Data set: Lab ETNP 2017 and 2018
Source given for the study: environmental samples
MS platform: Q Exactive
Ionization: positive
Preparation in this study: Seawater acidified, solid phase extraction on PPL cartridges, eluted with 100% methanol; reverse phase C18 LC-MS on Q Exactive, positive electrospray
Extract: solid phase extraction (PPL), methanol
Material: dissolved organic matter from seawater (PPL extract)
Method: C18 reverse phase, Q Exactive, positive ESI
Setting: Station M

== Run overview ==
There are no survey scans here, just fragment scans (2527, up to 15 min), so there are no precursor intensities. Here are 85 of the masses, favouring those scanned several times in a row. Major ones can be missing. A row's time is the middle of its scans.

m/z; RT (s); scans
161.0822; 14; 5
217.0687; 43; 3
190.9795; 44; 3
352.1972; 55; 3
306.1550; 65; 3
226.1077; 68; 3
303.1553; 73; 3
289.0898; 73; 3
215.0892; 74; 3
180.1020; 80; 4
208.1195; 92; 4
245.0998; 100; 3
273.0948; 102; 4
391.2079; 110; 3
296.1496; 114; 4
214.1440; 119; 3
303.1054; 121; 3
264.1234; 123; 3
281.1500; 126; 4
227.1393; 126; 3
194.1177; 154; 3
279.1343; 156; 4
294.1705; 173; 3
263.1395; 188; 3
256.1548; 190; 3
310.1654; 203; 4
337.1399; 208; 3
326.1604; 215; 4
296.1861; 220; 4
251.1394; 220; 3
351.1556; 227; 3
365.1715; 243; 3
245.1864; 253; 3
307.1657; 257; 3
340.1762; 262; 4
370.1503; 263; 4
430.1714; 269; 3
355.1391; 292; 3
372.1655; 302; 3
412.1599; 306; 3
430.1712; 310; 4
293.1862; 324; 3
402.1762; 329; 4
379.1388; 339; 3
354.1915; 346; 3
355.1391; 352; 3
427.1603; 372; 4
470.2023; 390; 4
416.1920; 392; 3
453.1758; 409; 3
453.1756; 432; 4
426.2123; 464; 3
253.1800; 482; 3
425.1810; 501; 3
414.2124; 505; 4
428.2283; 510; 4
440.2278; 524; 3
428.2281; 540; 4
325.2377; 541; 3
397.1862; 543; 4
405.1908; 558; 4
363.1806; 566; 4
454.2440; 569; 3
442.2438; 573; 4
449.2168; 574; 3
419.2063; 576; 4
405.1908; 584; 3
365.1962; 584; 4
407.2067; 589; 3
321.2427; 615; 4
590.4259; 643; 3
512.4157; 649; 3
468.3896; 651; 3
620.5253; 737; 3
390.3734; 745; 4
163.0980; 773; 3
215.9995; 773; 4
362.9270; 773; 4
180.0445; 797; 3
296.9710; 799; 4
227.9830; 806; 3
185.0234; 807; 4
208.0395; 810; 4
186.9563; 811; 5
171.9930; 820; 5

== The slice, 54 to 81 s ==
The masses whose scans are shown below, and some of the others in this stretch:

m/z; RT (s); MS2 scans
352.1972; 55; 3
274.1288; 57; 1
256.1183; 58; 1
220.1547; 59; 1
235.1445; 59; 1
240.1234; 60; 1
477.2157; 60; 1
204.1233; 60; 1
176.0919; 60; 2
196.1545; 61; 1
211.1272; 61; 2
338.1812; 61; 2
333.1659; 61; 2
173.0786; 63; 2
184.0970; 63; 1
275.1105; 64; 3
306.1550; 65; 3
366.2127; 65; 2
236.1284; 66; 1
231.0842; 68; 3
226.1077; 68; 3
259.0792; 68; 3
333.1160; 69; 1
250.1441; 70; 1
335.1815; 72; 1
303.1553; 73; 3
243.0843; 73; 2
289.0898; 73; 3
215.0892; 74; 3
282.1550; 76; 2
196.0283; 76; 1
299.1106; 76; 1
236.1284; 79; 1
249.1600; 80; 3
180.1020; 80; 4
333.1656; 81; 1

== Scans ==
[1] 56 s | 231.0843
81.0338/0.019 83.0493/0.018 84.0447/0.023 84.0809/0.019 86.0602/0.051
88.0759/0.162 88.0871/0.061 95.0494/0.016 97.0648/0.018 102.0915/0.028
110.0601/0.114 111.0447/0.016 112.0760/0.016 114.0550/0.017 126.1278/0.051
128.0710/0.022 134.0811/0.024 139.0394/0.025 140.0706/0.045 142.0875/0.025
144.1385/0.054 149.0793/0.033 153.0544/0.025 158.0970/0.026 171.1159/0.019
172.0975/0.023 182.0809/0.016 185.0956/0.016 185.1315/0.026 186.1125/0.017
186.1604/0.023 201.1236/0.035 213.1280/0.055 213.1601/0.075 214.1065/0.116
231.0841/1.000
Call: Low-mass fragments fit 140.0706 C7H10NO2+, 110.0601 C6H8NO+, 88.0871 C3H10N3+, 88.0759 C4H10NO+, 86.0602 C4H8NO+.

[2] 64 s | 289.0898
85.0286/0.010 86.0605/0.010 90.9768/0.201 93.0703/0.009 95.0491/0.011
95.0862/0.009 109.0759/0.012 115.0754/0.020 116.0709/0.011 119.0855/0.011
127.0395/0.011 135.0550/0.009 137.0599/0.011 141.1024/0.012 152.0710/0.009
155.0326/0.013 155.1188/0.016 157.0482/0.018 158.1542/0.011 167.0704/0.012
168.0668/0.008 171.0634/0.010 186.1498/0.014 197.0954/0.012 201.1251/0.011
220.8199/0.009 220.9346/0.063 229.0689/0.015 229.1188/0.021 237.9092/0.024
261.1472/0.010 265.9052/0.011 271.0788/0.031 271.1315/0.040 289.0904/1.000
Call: Ion formula probably C10H18NaO8+. This ion alone may not settle the call.

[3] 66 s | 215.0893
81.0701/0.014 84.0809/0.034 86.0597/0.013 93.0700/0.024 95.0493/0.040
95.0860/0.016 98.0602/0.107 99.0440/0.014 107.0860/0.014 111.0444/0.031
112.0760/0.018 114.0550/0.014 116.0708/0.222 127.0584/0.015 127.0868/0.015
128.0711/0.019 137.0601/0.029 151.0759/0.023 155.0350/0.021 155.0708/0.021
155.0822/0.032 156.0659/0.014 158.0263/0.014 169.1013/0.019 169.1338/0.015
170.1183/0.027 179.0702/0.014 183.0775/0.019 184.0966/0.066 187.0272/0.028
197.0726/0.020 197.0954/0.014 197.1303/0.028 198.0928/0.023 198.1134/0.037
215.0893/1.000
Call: Low-mass fragments fit 169.1013 C13H13+, 155.0822 C7H11N2O2+, 112.0760 C6H10NO+, 98.0602 C5H8NO+, 84.0809 C5H10N+.

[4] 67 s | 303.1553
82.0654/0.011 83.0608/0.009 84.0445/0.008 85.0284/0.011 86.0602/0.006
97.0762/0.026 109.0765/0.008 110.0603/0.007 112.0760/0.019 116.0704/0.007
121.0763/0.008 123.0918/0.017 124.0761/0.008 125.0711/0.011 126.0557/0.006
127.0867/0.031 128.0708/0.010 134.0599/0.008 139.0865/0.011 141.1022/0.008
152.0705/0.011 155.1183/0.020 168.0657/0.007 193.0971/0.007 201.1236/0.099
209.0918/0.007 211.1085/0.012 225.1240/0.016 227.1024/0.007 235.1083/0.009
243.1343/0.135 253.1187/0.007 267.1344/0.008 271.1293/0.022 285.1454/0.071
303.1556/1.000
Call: C13H23N2O6+; most likely C13H22N2O6 as [M+H]+. No structure assigned. (p = 0.87)

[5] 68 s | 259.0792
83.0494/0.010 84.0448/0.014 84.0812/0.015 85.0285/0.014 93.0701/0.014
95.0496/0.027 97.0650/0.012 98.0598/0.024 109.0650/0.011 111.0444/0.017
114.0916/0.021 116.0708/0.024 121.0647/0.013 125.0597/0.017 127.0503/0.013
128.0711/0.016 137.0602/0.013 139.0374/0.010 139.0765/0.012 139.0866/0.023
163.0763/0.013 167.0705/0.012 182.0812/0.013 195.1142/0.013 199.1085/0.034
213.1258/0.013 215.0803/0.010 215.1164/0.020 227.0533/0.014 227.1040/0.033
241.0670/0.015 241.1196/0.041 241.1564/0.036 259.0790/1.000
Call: Mass differences fit CH4O to 227.0533. Low-mass fragments fit 139.0866 C7H11N2O+, 128.0711 C6H10NO2+, 116.0708 C5H10NO2+, 98.0598 C5H8NO+, 95.0496 C6H7O+.

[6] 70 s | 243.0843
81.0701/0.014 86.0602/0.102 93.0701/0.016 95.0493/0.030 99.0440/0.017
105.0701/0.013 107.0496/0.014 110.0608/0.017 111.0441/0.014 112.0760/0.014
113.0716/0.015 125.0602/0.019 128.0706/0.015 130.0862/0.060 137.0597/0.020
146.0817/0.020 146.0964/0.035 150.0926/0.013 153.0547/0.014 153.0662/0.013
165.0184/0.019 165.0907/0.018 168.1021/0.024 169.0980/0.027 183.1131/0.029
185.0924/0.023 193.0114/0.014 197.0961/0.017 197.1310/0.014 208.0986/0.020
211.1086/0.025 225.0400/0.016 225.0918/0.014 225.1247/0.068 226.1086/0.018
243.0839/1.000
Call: Low-mass fragments fit 113.0716 C5H9N2O+, 99.0440 C5H7O2+, 93.0701 C7H9+, 86.0602 C4H8NO+, 81.0701 C6H9+.

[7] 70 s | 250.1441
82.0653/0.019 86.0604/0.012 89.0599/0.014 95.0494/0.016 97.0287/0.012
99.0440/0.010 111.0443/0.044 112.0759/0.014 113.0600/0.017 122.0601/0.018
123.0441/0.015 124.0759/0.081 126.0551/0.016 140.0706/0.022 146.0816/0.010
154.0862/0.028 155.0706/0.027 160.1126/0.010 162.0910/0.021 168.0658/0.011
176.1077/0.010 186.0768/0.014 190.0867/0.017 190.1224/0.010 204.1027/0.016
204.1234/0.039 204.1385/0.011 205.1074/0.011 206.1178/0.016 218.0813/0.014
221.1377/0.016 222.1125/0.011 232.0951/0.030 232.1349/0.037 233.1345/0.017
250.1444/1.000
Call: Ion formula C14H20NO3+; adduct and structure open. (p = 0.96)

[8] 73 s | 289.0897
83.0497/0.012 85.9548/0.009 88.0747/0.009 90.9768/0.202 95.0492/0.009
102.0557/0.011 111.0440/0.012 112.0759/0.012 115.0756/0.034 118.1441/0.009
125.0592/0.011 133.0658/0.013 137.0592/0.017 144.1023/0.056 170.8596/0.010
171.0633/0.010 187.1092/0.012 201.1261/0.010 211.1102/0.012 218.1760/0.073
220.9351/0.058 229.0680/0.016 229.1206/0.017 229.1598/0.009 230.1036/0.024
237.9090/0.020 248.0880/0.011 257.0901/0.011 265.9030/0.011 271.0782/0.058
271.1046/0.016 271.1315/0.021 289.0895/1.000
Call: Mass differences fit H2O to 271.0782. Low-mass fragments fit 115.0756 C6H11O2+, 112.0759 C6H10NO+, 111.0440 C6H7O2+, 83.0497 C5H7O+.

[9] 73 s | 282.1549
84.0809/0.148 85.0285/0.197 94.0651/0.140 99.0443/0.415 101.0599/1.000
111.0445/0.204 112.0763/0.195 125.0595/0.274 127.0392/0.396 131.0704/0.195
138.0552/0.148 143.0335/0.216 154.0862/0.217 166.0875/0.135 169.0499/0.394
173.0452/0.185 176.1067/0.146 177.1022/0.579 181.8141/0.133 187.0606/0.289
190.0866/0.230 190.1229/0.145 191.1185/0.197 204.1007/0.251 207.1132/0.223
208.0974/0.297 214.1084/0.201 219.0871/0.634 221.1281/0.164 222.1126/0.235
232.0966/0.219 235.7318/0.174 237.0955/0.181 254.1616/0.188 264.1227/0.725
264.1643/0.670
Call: Ion formula probably C11H24NO7+. This ion alone may not settle the call. (p = 0.88)

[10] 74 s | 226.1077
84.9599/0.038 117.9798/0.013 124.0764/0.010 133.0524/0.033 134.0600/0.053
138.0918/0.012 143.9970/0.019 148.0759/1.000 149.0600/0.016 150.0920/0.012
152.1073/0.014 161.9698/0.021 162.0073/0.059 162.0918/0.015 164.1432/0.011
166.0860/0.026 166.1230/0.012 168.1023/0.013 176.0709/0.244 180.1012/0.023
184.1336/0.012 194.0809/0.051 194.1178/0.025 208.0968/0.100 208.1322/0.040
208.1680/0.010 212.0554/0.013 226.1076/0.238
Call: Ion formula C11H16NO4+; adduct and structure open. (p = 1.00)

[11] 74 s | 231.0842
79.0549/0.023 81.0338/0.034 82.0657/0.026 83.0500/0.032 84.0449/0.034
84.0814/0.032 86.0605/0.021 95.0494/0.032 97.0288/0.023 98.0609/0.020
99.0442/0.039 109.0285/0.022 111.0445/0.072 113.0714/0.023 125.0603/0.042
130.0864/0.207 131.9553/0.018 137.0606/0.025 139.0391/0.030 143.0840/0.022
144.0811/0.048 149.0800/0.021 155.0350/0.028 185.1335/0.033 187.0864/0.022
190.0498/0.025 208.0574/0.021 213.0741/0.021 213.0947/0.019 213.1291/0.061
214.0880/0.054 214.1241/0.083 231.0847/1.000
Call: Mass differences fit H2O to 213.0741. Low-mass fragments fit 113.0714 C5H9N2O+, 95.0494 C6H7O+, 84.0449 C4H6NO+, 82.0657 C5H8N+, 81.0338 C5H5O+.

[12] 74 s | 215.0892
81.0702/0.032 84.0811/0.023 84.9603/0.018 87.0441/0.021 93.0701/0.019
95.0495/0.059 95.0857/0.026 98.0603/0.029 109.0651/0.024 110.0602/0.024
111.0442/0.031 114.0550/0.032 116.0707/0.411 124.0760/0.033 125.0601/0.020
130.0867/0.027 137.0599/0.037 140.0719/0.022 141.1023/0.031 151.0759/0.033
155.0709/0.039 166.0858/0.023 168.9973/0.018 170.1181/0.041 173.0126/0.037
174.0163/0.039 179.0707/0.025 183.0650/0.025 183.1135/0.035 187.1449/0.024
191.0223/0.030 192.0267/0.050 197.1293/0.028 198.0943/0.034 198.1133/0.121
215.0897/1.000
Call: Ion formula probably C8H16NaO5+. This scan alone may not settle the call.

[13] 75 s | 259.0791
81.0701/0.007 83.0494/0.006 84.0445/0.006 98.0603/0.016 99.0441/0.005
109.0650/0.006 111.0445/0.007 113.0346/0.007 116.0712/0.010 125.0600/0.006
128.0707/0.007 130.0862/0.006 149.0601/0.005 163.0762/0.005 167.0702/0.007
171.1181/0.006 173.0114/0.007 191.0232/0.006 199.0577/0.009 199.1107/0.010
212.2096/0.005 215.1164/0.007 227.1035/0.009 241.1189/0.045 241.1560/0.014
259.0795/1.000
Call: Mass differences fit C2H4O2 to 199.0577. Low-mass fragments fit 128.0707 C6H10NO2+, 116.0712 C5H10NO2+, 113.0346 C4H5N2O2+, 98.0603 C5H8NO+, 81.0701 C6H9+.

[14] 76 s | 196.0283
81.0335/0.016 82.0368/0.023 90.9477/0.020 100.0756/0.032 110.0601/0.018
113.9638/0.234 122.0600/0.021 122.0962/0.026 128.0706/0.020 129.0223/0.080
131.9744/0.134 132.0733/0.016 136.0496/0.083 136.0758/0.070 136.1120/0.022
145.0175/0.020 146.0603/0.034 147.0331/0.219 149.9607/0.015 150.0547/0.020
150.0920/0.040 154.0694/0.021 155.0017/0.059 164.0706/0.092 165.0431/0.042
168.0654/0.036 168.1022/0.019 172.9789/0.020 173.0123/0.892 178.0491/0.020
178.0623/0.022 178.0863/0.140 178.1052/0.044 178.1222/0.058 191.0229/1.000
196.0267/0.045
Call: Likely calcium adduct ion: CaC7H10NO3+. (p = 0.83)

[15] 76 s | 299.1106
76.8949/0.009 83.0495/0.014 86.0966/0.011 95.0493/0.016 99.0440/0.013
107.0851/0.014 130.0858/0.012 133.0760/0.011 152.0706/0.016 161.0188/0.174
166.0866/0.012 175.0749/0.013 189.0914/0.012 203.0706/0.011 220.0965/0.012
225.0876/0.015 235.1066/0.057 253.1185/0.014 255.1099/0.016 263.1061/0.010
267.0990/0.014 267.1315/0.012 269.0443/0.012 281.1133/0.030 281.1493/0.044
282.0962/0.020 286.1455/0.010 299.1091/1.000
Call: Ion formula C12H20NaO7+; adduct and structure open. This ion alone may not settle the call.

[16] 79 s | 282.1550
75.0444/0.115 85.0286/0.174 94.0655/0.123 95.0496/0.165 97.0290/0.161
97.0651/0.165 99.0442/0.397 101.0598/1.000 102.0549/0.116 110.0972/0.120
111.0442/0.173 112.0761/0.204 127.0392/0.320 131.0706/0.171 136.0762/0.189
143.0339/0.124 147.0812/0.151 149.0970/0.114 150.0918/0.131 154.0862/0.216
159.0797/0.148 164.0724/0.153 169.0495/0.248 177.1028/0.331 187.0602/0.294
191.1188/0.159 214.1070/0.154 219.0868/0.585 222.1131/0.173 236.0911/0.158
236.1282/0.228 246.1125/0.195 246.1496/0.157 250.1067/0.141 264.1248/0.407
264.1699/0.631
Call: Ion formula probably C11H24NO7+. This ion alone may not settle the call. (p = 0.72)

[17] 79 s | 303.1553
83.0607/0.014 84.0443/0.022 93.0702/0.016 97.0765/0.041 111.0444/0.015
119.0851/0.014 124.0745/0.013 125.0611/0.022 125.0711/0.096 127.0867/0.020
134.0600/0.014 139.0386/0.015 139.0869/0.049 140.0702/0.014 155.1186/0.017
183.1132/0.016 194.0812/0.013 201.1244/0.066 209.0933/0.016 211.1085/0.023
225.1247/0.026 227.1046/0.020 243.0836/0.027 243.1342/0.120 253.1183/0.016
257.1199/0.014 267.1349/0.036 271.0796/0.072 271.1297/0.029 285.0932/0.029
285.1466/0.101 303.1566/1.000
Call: C13H23N2O6+; most likely C13H22N2O6 as [M+H]+. No structure assigned. (p = 0.83)

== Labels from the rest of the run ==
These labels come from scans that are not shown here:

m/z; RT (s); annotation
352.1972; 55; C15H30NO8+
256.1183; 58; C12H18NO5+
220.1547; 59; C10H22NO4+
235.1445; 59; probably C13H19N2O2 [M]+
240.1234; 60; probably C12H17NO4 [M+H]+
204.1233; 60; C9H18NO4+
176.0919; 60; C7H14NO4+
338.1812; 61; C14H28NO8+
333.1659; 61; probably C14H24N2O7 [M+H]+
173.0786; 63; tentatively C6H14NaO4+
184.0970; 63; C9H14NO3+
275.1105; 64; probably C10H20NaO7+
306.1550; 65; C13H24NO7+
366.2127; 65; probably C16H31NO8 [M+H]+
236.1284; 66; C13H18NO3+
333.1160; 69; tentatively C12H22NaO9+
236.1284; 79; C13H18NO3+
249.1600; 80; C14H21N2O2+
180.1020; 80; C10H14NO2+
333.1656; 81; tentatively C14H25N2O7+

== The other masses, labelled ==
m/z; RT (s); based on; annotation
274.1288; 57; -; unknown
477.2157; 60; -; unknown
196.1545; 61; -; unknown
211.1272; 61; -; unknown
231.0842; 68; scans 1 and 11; unknown
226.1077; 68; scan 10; C11H16NO4+
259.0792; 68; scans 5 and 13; unknown
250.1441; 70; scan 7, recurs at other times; C14H20NO3+ (perhaps background, or a peak's tail)
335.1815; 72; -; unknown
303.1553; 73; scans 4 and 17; probably C13H22N2O6 [M+H]+
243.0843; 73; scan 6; unknown
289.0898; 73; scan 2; tentatively C10H18NaO8+
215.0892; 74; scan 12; tentatively C8H16NaO5+
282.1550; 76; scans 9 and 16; tentatively C11H24NO7+
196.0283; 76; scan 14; probably a calcium adduct ion
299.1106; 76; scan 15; probably C12H20NaO7+